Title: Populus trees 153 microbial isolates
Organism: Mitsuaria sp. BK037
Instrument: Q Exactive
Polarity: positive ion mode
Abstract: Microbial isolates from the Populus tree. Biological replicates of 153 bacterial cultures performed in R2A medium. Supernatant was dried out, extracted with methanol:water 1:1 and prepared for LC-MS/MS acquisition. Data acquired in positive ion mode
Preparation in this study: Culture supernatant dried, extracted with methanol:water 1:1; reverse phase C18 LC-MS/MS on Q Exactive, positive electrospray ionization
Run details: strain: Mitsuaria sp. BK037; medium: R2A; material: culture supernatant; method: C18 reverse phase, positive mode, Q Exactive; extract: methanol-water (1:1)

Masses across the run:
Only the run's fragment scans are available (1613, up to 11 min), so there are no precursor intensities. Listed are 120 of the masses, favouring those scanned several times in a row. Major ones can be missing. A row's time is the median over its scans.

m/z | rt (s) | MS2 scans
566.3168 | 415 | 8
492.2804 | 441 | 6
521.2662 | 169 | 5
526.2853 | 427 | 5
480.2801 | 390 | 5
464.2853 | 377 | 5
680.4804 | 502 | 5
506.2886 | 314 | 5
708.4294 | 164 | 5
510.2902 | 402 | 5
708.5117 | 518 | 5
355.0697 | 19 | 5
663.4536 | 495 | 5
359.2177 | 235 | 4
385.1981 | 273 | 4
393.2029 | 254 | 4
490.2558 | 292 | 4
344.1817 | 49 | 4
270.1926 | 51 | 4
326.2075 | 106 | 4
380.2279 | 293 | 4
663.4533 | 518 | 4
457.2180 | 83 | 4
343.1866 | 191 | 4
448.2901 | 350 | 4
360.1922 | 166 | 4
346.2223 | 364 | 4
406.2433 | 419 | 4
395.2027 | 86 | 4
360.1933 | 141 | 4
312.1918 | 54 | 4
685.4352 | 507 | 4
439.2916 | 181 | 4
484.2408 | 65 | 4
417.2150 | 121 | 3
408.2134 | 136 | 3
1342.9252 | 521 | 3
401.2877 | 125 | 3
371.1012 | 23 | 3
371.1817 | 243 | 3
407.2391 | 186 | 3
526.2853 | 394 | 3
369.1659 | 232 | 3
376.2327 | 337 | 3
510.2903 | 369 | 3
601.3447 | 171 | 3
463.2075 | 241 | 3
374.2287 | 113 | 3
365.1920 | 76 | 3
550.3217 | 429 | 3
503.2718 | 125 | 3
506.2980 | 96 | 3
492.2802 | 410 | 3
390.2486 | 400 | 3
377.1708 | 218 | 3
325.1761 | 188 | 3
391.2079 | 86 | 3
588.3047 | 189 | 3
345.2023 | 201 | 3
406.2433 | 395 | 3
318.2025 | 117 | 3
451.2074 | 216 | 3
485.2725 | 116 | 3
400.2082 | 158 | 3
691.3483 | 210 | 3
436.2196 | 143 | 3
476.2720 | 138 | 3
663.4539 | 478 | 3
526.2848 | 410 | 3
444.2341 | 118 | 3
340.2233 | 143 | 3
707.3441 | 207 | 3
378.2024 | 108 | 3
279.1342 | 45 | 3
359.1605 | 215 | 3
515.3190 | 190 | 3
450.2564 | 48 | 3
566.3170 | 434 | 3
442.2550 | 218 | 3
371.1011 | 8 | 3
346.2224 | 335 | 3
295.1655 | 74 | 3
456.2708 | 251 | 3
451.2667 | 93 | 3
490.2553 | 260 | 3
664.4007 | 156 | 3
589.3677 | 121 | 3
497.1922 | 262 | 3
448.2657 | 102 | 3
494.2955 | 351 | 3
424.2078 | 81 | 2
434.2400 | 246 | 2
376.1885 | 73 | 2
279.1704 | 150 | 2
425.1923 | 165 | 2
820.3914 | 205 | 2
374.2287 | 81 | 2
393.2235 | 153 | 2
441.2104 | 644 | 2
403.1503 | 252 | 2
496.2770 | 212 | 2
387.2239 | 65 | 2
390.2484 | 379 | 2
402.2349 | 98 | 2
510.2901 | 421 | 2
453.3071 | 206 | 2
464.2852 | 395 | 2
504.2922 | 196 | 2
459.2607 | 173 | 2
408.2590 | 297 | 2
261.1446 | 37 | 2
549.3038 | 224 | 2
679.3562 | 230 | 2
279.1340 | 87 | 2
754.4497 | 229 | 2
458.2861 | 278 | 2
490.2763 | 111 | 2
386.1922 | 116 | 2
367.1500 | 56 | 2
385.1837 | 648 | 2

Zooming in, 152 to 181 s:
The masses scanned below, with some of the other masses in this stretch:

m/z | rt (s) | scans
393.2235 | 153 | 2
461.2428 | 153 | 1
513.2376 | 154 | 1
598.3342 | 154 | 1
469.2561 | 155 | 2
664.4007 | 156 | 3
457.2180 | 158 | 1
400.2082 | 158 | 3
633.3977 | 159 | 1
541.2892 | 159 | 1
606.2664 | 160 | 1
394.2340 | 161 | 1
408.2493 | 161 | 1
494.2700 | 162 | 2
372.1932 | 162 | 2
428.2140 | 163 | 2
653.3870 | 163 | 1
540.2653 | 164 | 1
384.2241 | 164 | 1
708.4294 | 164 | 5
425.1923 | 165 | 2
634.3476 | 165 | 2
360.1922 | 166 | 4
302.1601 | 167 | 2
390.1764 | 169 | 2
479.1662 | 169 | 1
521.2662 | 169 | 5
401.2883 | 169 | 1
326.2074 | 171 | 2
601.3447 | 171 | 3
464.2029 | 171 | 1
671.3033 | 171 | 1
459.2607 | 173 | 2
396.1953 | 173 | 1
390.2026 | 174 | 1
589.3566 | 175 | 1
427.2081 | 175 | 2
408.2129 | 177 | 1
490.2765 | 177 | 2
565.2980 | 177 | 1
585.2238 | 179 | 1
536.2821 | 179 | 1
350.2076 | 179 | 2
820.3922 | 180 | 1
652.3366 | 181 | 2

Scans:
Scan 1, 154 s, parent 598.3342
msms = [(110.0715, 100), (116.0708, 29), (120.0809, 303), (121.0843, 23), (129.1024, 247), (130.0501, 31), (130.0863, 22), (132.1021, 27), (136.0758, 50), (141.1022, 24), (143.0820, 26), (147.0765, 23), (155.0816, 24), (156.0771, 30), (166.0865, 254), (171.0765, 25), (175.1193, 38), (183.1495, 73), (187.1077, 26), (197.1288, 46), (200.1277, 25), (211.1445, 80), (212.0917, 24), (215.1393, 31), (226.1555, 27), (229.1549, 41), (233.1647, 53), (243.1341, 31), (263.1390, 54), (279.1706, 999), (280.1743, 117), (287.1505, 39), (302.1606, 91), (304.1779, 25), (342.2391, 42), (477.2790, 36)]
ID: Low-mass fragments fit 110.0715 C5H8N3+.

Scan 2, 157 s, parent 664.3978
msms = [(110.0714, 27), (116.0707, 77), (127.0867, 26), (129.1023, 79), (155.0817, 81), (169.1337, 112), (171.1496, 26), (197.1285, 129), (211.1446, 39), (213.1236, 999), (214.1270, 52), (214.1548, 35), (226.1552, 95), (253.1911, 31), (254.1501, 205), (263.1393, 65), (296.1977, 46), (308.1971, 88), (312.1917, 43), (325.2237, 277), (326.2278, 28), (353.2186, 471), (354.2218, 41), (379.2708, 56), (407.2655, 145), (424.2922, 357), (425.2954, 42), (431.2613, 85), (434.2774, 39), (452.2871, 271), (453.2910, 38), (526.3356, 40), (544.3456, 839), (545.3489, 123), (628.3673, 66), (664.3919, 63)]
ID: Low-mass fragments fit 169.1337 C9H17N2O+, 155.0817 C7H11N2O2+, 116.0707 C5H10NO2+.

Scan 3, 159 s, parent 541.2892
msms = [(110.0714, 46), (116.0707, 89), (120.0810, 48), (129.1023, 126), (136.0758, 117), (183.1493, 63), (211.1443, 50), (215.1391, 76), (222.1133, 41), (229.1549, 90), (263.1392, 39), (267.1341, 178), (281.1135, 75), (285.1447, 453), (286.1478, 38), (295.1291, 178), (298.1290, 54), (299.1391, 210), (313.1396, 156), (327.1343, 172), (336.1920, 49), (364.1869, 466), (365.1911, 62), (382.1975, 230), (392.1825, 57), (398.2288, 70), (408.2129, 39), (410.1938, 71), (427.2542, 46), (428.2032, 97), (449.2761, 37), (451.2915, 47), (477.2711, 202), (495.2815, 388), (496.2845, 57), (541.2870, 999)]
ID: Likely formula C25H40N4O9 ([M+H]+, ion C25H41N4O9+).
Peak formulas, by exact mass:
  110.0714 = C5H8N3+
  116.0707 = C5H10NO2+
  136.0758 = C8H10NO+
  183.1493 = C10H19N2O+
  211.1443 = C11H19N2O2+
  215.1391 = C10H19N2O3+
  222.1133 = C12H16NO3+
  229.1549 = C11H21N2O3+
  263.1392 = C14H19N2O3+
  267.1341 = C13H19N2O4+
  281.1135 = C13H17N2O5+
  285.1447 = C13H21N2O5+
  295.1291 = C14H19N2O5+
  298.1290 = C14H20NO6+
  313.1396 = C14H21N2O6+
  336.1920 = C17H26N3O4+
  364.1869 = C18H26N3O5+
  382.1975 = C18H28N3O6+
  392.1825 = C19H26N3O6+
  398.2288 = C19H32N3O6+
  408.2129 = C20H30N3O6+
  427.2542 = C20H35N4O6+
  428.2032 = C19H30N3O8+
  451.2915 = C23H39N4O5+
  477.2711 = C24H37N4O6+
  495.2815 = C24H39N4O7+
  541.2870 = C25H41N4O9+ precursor

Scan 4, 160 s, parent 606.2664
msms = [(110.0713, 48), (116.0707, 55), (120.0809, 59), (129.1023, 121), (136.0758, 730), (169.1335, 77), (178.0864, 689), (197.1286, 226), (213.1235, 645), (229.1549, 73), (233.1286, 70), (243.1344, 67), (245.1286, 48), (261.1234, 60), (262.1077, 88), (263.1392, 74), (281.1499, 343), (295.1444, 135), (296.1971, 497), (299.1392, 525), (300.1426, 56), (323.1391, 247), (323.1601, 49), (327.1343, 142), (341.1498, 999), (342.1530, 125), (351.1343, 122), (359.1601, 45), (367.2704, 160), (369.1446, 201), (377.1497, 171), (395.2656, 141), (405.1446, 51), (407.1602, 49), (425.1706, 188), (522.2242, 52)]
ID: Low-mass fragments fit 169.1335 C9H17N2O+, 136.0758 C8H10NO+, 116.0707 C5H10NO2+. Candidate ion formulas, none certain: C29H40N3O11+, score 0.10.

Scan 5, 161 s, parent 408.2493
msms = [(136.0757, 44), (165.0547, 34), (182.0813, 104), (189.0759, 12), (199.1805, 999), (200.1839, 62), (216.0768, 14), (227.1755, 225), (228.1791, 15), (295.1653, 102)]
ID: Tentatively Ile-Leu-Tyr, CCC(C)C(N)C(=O)NC(CC(C)C)C(=O)NC(Cc1ccc(O)cc1)C(=O)O or a related isomer (C21H33N3O5, [M+H]+).
Peak formulas, by exact mass:
  136.0757 = C8H10NO+
  182.0813 = C9H12NO3+
  199.1805 = C11H23N2O+
  227.1755 = C12H23N2O2+
  295.1653 = C15H23N2O4+

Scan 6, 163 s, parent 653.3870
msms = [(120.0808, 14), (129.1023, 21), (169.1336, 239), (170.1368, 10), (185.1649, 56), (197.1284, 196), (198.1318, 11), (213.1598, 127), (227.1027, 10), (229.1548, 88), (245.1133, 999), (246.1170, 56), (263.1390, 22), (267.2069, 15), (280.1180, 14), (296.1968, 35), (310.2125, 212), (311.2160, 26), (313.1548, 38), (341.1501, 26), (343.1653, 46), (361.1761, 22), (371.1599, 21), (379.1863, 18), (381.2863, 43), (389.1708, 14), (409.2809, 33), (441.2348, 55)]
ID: Tentatively CC(C)CC(NC(=O)C(N)C(C)C)C(=O)N1CCCC1C(=O)NC(C(=O)N1CCCC1C(=O)NC(CCC(=O)O)C(=O)O)C(C)C or a related isomer (C31H52N6O9, [M+H]+).
Peak formulas, by exact mass:
  169.1336 = C9H17N2O+
  185.1649 = C10H21N2O+
  197.1284 = C10H17N2O2+
  213.1598 = C11H21N2O2+
  229.1548 = C11H21N2O3+
  245.1133 = C10H17N2O5+
  310.2125 = C16H28N3O3+
  343.1653 = C19H23N2O4+
  441.2348 = C20H33N4O7+

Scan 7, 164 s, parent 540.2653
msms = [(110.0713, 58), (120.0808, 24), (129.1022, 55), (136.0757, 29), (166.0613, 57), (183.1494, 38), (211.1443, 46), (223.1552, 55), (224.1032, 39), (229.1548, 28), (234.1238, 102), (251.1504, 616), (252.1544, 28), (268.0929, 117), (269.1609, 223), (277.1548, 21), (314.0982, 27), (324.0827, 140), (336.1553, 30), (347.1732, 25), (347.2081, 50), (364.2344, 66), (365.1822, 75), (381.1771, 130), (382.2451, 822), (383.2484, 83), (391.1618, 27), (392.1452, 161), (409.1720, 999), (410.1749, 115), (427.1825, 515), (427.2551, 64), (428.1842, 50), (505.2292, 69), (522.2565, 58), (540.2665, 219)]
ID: Tentative composition C24H38N5O9+.
Peak formulas, by exact mass:
  110.0713 = C5H8N3+
  166.0613 = C7H8N3O2+
  211.1443 = C11H19N2O2+
  223.1552 = C11H19N4O+
  234.1238 = C12H16N3O2+
  251.1504 = C12H19N4O2+
  268.0929 = C11H14N3O5+
  269.1609 = C12H21N4O3+
  324.0827 = C13H14N3O7+
  364.2344 = C18H30N5O3+
  381.1771 = C17H25N4O6+
  392.1452 = C18H22N3O7+
  409.1720 = C18H25N4O7+
  427.1825 = C18H27N4O8+
  427.2551 = C20H35N4O6+
  505.2292 = C24H33N4O8+
  522.2565 = C24H36N5O8+
  540.2665 = C24H38N5O9+ precursor

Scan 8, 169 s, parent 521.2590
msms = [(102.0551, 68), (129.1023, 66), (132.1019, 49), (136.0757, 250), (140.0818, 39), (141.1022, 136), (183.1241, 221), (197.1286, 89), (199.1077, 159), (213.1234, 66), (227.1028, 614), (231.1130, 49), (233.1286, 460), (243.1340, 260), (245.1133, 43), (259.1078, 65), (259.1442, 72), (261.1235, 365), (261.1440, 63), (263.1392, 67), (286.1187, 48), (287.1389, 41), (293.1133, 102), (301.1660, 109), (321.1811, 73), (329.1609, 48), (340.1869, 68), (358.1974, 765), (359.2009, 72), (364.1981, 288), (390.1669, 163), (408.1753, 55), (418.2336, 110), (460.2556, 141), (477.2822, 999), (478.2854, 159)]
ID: Likely formula C25H36N4O8 ([M+H]+, ion C25H37N4O8+).
Peak formulas, by exact mass:
  102.0551 = C4H8NO2+
  132.1019 = C6H14NO2+
  136.0757 = C8H10NO+
  141.1022 = C7H13N2O+
  183.1241 = C8H15N4O+
  197.1286 = C10H17N2O2+
  199.1077 = C9H15N2O3+
  213.1234 = C10H17N2O3+
  227.1028 = C10H15N2O4+
  231.1130 = C13H15N2O2+
  233.1286 = C13H17N2O2+
  243.1340 = C11H19N2O4+
  245.1133 = C10H17N2O5+
  259.1078 = C14H15N2O3+
  259.1442 = C15H19N2O2+
  261.1235 = C14H17N2O3+
  261.1440 = C11H21N2O5+
  263.1392 = C14H19N2O3+
  286.1187 = C15H16N3O3+
  287.1389 = C16H19N2O3+
  293.1133 = C14H17N2O5+
  321.1811 = C17H25N2O4+
  340.1869 = C16H26N3O5+
  358.1974 = C16H28N3O6+
  364.1981 = C16H30NO8+
  390.1669 = C19H24N3O6+
  408.1753 = C19H26N3O7+
  418.2336 = C22H32N3O5+

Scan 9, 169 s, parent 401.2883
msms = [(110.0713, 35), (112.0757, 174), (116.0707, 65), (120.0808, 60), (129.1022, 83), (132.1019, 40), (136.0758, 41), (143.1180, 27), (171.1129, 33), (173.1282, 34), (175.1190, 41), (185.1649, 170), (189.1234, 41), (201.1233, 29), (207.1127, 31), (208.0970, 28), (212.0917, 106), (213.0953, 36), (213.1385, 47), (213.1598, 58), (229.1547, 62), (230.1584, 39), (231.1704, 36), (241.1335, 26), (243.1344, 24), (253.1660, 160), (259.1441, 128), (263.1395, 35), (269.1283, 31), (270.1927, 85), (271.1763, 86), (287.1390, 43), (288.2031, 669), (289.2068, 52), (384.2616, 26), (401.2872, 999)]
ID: Low-mass fragments fit 136.0758 C8H10NO+, 132.1019 C6H14NO2+, 116.0707 C5H10NO2+, 112.0757 C6H10NO+, 110.0713 C5H8N3+. Candidate ion formulas, none certain: C18H37N6O4+, score 0.39.

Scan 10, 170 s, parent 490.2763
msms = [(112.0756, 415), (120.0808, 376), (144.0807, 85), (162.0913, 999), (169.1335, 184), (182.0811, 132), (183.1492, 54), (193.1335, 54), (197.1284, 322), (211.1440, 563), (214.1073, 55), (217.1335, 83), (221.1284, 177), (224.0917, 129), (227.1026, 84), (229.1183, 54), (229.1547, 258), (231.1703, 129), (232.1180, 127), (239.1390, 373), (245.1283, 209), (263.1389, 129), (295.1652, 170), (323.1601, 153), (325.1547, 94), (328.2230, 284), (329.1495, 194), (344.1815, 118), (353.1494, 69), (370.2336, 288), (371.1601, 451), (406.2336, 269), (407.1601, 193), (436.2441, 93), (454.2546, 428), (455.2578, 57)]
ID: Tentative composition C22H40N3O9+.
Peak formulas, by exact mass:
  112.0756 = C6H10NO+
  144.0807 = C10H10N+
  162.0913 = C10H12NO+
  169.1335 = C9H17N2O+
  182.0811 = C9H12NO3+
  183.1492 = C10H19N2O+
  193.1335 = C11H17N2O+
  197.1284 = C10H17N2O2+
  211.1440 = C11H19N2O2+
  214.1073 = C10H16NO4+
  217.1335 = C13H17N2O+
  221.1284 = C12H17N2O2+
  224.0917 = C11H14NO4+
  227.1026 = C10H15N2O4+
  229.1183 = C10H17N2O4+
  229.1547 = C11H21N2O3+
  231.1703 = C11H23N2O3+
  232.1180 = C10H18NO5+
  239.1390 = C12H19N2O3+
  245.1283 = C14H17N2O2+
  263.1389 = C14H19N2O3+
  295.1652 = C15H23N2O4+
  328.2230 = C16H30N3O4+
  344.1815 = C15H26N3O6+
  370.2336 = C18H32N3O5+
  406.2336 = C21H32N3O5+
  436.2441 = C22H34N3O6+
  454.2546 = C22H36N3O7+

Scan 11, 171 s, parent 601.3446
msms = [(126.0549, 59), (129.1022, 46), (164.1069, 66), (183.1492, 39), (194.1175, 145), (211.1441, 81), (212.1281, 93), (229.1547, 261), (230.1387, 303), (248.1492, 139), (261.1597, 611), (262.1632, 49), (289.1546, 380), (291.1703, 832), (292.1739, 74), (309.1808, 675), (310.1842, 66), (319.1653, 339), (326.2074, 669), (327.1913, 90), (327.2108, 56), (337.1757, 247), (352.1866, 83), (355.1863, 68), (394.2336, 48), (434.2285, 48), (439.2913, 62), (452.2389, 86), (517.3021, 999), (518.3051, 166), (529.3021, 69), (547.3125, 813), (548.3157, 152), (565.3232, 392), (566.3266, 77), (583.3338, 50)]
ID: Likely formula C28H48N4O10 ([M+H]+, ion C28H49N4O10+).
Peak formulas, by exact mass:
  126.0549 = C6H8NO2+
  164.1069 = C10H14NO+
  194.1175 = C11H16NO2+
  211.1441 = C11H19N2O2+
  212.1281 = C11H18NO3+
  229.1547 = C11H21N2O3+
  230.1387 = C11H20NO4+
  248.1492 = C11H22NO5+
  261.1597 = C15H21N2O2+
  289.1546 = C16H21N2O3+
  291.1703 = C16H23N2O3+
  309.1808 = C16H25N2O4+
  319.1653 = C17H23N2O4+
  326.2074 = C16H28N3O4+
  327.1913 = C16H27N2O5+
  337.1757 = C17H25N2O5+
  352.1866 = C17H26N3O5+
  355.1863 = C17H27N2O6+
  394.2336 = C20H32N3O5+
  439.2913 = C22H39N4O5+
  452.2389 = C22H34N3O7+
  547.3125 = C28H43N4O7+
  565.3232 = C28H45N4O8+
  583.3338 = C28H47N4O9+

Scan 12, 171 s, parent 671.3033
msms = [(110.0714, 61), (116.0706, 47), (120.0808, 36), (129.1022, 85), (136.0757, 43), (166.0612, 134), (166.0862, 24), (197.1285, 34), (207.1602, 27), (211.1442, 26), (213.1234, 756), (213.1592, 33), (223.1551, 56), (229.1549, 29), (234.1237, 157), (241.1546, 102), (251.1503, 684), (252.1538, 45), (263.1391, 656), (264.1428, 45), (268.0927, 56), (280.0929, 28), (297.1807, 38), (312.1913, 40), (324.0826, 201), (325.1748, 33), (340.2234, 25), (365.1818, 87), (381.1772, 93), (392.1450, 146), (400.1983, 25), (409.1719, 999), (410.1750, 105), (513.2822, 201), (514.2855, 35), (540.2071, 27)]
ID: Tentative composition C32H43N6O10+.
Peak formulas, by exact mass:
  110.0714 = C5H8N3+
  116.0706 = C5H10NO2+
  136.0757 = C8H10NO+
  166.0612 = C7H8N3O2+
  213.1234 = C10H17N2O3+
  234.1237 = C12H16N3O2+
  241.1546 = C12H21N2O3+
  251.1503 = C12H19N4O2+
  263.1391 = C14H19N2O3+
  268.0927 = C11H14N3O5+
  324.0826 = C13H14N3O7+
  392.1450 = C18H22N3O7+
  409.1719 = C18H25N4O7+

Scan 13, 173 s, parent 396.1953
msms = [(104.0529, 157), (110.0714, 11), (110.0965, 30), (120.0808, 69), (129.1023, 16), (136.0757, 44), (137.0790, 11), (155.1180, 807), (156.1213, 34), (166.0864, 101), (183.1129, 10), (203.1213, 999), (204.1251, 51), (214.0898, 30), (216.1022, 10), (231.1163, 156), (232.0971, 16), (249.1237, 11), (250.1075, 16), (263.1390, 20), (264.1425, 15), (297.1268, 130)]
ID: [M+H]+ of C19H29N3O4S; probably Val-Met-Phe, CSCCC(NC(=O)C(N)C(C)C)C(=O)NC(Cc1ccccc1)C(=O)O or a near isomer.
Peak formulas, by exact mass:
  104.0529 = C4H10NS+
  136.0757 = C8H10NO+
  155.1180 = C8H15N2O+
  166.0864 = C9H12NO2+
  203.1213 = C9H19N2OS+
  297.1268 = C14H21N2O3S+

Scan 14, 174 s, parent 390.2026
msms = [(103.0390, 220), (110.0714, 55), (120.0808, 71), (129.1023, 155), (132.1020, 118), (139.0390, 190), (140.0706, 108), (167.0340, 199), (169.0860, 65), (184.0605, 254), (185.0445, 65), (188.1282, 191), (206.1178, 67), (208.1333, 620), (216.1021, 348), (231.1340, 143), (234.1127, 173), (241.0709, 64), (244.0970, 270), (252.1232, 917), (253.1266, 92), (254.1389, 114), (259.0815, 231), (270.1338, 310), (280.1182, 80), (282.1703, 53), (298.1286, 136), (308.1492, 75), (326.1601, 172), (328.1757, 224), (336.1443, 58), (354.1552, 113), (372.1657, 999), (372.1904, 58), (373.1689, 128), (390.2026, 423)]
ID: Low-mass fragments fit 140.0706 C7H10NO2+, 139.0390 C7H7O3+, 132.1020 C6H14NO2+, 110.0714 C5H8N3+, 103.0390 C4H7O3+.

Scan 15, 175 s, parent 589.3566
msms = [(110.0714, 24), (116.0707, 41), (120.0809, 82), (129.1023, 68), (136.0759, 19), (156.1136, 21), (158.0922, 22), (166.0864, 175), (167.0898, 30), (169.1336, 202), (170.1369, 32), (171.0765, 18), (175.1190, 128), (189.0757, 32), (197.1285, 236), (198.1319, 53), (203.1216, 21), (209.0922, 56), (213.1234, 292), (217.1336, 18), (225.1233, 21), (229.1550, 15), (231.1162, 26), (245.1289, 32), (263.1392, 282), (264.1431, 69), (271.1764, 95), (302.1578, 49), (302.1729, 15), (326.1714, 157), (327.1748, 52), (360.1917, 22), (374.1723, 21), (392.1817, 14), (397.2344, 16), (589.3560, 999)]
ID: Low-mass fragments fit 171.0765 C7H11N2O3+, 169.1336 C9H17N2O+, 158.0922 C6H12N3O2+, 156.1136 C7H14N3O+, 136.0759 C8H10NO+, 116.0707 C5H10NO2+, 110.0714 C5H8N3+. Candidate ion formulas, none certain: C26H49N6O9+, score 0.11.

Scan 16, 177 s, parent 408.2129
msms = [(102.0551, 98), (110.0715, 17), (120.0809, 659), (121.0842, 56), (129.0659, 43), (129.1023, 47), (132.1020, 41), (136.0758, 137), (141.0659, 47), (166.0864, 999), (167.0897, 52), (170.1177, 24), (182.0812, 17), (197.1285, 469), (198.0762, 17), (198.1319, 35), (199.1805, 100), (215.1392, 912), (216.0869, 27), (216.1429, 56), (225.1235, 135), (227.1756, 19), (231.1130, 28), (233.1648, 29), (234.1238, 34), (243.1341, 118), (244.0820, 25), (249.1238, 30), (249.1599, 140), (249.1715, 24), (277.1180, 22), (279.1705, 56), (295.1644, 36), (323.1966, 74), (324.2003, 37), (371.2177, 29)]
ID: Tentatively Glu-Leu-Phe, CC(C)CC(NC(=O)C(N)CCC(=O)O)C(=O)NC(Cc1ccccc1)C(=O)O or a related isomer (C20H29N3O6, [M+H]+).
Peak formulas, by exact mass:
  102.0551 = C4H8NO2+
  129.0659 = C5H9N2O2+
  132.1020 = C6H14NO2+
  136.0758 = C8H10NO+
  141.0659 = C6H9N2O2+
  166.0864 = C9H12NO2+
  197.1285 = C10H17N2O2+
  199.1805 = C11H23N2O+
  215.1392 = C10H19N2O3+
  225.1235 = C11H17N2O3+
  243.1341 = C11H19N2O4+
  249.1599 = C14H21N2O2+
  279.1705 = C15H23N2O3+
  323.1966 = C17H27N2O4+
Candidates for C20H29N3O6 [M+H]+, with the chance of each:
  Glu-Leu-Phe, CC(C)CC(NC(=O)C(N)CCC(=O)O)C(=O)NC(Cc1ccccc1)C(=O)O 27%
  something else 73%

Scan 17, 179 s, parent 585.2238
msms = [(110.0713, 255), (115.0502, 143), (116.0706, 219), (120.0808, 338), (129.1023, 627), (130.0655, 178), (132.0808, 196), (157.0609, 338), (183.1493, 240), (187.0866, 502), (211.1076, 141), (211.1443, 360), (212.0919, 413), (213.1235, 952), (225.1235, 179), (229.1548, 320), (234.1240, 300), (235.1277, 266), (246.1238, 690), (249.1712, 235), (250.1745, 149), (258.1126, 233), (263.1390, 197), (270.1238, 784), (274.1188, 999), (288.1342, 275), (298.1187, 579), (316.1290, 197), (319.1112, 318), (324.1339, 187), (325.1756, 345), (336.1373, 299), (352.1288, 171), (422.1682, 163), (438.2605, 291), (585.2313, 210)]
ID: Low-mass fragments fit 157.0609 C6H9N2O3+, 132.0808 C9H10N+, 130.0655 C9H8N+, 116.0706 C5H10NO2+, 115.0502 C4H7N2O2+, 110.0713 C5H8N3+.

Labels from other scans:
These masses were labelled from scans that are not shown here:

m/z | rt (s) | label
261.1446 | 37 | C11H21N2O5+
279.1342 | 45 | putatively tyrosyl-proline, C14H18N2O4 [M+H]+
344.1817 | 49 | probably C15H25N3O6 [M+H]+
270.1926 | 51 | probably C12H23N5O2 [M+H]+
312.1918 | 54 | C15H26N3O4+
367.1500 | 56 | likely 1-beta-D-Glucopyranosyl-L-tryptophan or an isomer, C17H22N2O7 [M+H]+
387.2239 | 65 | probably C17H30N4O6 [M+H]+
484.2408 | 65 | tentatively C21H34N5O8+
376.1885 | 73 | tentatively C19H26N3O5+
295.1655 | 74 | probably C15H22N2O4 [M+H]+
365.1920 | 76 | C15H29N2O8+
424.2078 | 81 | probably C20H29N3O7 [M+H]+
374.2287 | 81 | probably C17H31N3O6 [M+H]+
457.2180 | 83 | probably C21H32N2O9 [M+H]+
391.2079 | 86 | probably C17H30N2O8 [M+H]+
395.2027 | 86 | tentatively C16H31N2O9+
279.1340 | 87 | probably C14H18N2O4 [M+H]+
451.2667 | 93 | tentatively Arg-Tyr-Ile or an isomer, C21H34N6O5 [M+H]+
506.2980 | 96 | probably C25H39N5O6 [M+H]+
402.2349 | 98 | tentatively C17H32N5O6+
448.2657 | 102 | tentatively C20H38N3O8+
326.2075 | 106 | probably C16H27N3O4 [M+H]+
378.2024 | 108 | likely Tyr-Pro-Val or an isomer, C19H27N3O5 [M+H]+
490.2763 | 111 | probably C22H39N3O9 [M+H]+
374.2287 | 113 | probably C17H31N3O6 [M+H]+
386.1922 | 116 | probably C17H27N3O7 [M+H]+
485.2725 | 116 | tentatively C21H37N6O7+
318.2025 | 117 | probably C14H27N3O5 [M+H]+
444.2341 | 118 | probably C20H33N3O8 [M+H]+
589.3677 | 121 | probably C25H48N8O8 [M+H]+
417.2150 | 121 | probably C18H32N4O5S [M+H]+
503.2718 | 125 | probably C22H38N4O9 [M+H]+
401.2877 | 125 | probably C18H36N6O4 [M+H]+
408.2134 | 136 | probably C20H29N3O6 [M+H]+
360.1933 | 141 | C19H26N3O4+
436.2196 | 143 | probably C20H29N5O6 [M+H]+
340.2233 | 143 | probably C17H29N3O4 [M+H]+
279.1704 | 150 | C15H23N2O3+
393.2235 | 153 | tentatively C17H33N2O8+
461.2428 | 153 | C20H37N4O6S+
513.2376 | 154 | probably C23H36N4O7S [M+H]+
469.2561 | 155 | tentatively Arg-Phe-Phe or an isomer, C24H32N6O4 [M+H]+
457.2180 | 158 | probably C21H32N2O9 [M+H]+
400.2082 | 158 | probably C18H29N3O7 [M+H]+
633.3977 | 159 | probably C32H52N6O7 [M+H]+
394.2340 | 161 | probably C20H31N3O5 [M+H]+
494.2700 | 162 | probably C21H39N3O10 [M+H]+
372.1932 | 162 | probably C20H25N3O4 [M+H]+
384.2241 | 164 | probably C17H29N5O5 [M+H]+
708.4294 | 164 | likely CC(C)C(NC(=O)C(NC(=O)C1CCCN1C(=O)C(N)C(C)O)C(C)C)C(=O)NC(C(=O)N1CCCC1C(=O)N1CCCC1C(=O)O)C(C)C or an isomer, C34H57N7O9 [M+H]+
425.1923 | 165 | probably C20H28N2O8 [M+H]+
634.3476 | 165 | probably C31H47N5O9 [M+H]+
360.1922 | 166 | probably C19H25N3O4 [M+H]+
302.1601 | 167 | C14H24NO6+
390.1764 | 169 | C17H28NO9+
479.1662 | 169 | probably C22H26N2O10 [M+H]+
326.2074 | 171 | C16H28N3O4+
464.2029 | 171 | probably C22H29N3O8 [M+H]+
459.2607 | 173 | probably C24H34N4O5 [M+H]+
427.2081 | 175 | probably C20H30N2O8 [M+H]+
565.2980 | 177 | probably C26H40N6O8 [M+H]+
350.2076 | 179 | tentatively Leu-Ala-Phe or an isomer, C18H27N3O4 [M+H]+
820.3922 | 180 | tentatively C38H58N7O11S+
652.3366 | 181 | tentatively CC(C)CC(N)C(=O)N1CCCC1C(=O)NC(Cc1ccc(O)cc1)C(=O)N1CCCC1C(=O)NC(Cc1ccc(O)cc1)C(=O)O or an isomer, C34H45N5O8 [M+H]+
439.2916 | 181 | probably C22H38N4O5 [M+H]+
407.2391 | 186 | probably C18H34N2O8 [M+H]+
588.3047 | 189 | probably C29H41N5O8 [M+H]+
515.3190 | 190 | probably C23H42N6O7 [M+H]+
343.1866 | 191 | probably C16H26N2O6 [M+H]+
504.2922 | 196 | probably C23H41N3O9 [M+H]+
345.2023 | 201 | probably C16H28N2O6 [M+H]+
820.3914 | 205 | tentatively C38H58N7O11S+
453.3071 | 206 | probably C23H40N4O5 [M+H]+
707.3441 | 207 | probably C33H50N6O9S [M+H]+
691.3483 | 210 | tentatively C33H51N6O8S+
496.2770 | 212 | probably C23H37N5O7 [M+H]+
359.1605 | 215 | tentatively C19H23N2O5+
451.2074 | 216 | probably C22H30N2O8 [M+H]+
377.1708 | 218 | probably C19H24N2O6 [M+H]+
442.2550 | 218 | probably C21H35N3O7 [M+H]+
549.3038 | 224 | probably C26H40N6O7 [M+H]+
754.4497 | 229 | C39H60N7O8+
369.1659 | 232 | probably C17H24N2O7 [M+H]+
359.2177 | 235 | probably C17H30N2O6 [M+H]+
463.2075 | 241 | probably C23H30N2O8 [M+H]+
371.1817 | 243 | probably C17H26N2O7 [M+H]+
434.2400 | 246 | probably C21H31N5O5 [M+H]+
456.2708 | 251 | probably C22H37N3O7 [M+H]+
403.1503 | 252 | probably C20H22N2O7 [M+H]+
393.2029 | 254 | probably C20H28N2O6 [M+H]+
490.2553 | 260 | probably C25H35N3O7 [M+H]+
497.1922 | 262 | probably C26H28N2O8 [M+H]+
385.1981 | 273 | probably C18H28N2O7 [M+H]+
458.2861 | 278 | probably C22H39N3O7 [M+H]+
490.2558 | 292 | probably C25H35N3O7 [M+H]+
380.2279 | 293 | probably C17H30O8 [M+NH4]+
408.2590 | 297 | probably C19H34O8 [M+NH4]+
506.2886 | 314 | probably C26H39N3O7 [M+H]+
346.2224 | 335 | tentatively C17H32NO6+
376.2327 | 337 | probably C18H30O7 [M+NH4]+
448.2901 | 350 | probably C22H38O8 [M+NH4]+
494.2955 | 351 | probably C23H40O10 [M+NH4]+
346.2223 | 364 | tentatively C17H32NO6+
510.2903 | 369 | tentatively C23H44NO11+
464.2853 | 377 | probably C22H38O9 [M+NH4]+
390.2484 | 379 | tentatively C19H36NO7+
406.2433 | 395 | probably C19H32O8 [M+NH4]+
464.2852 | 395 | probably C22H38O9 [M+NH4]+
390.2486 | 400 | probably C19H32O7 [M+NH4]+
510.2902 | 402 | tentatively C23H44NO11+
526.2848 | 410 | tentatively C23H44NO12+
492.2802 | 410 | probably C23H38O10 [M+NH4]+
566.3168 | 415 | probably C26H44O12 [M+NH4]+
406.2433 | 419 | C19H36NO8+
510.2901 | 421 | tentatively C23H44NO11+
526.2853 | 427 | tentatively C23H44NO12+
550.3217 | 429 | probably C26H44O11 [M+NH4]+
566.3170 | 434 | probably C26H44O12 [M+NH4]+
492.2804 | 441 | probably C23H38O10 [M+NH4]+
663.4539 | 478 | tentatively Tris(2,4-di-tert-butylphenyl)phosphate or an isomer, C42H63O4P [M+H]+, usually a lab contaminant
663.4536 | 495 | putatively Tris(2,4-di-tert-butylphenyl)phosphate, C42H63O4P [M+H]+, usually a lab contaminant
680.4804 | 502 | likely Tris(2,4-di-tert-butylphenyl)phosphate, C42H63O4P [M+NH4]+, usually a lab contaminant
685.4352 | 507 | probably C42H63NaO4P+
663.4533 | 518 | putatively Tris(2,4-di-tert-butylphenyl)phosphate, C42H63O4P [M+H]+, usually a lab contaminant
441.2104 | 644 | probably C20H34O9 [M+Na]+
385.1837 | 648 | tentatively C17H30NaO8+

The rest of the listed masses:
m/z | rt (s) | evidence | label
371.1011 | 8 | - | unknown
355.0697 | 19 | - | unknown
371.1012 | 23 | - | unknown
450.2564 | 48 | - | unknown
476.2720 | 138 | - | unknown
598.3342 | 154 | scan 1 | unknown
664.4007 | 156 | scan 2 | unknown
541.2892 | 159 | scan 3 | probably C25H40N4O9 [M+H]+
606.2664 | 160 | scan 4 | unknown
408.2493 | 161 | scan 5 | tentatively Ile-Leu-Tyr or an isomer, C21H33N3O5 [M+H]+
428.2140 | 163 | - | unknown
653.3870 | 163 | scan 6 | tentatively CC(C)CC(NC(=O)C(N)C(C)C)C(=O)N1CCCC1C(=O)NC(C(=O)N1CCCC1C(=O)NC(CCC(=O)O)C(=O)O)C(C)C or an isomer, C31H52N6O9 [M+H]+
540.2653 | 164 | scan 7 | tentatively C24H38N5O9+
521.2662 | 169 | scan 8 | probably C25H36N4O8 [M+H]+
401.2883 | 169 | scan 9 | unknown
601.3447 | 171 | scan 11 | probably C28H48N4O10 [M+H]+
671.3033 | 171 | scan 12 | tentatively C32H43N6O10+
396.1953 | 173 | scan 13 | likely Val-Met-Phe or an isomer, C19H29N3O4S [M+H]+
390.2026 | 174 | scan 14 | unknown
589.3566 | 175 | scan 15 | unknown
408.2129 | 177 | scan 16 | tentatively Glu-Leu-Phe or an isomer, C20H29N3O6 [M+H]+
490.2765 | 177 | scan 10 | tentatively C22H40N3O9+
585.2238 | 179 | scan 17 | unknown
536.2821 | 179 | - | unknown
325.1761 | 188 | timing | probably [M+H-H2O]+ of the molecule that gives 343.1866 (C16H26N2O6)
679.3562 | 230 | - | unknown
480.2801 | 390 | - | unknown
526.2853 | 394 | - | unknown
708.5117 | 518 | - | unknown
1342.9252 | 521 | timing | probably [2M+NH4]+ of the molecule that gives 663.4533 (putatively Tris(2,4-di-tert-butylphenyl)phosphate), usually a lab contaminant

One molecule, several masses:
- At 191 s, 2 masses probably come from one molecule, C16H26N2O6: 343.1866 [M+H]+ and 325.1761 [M+H-H2O]+.
- At 518 s, 2 masses probably come from one molecule, putatively Tris(2,4-di-tert-butylphenyl)phosphate (C42H63O4P), usually a lab contaminant: 663.4533 [M+H]+ and 1342.9252 [2M+NH4]+.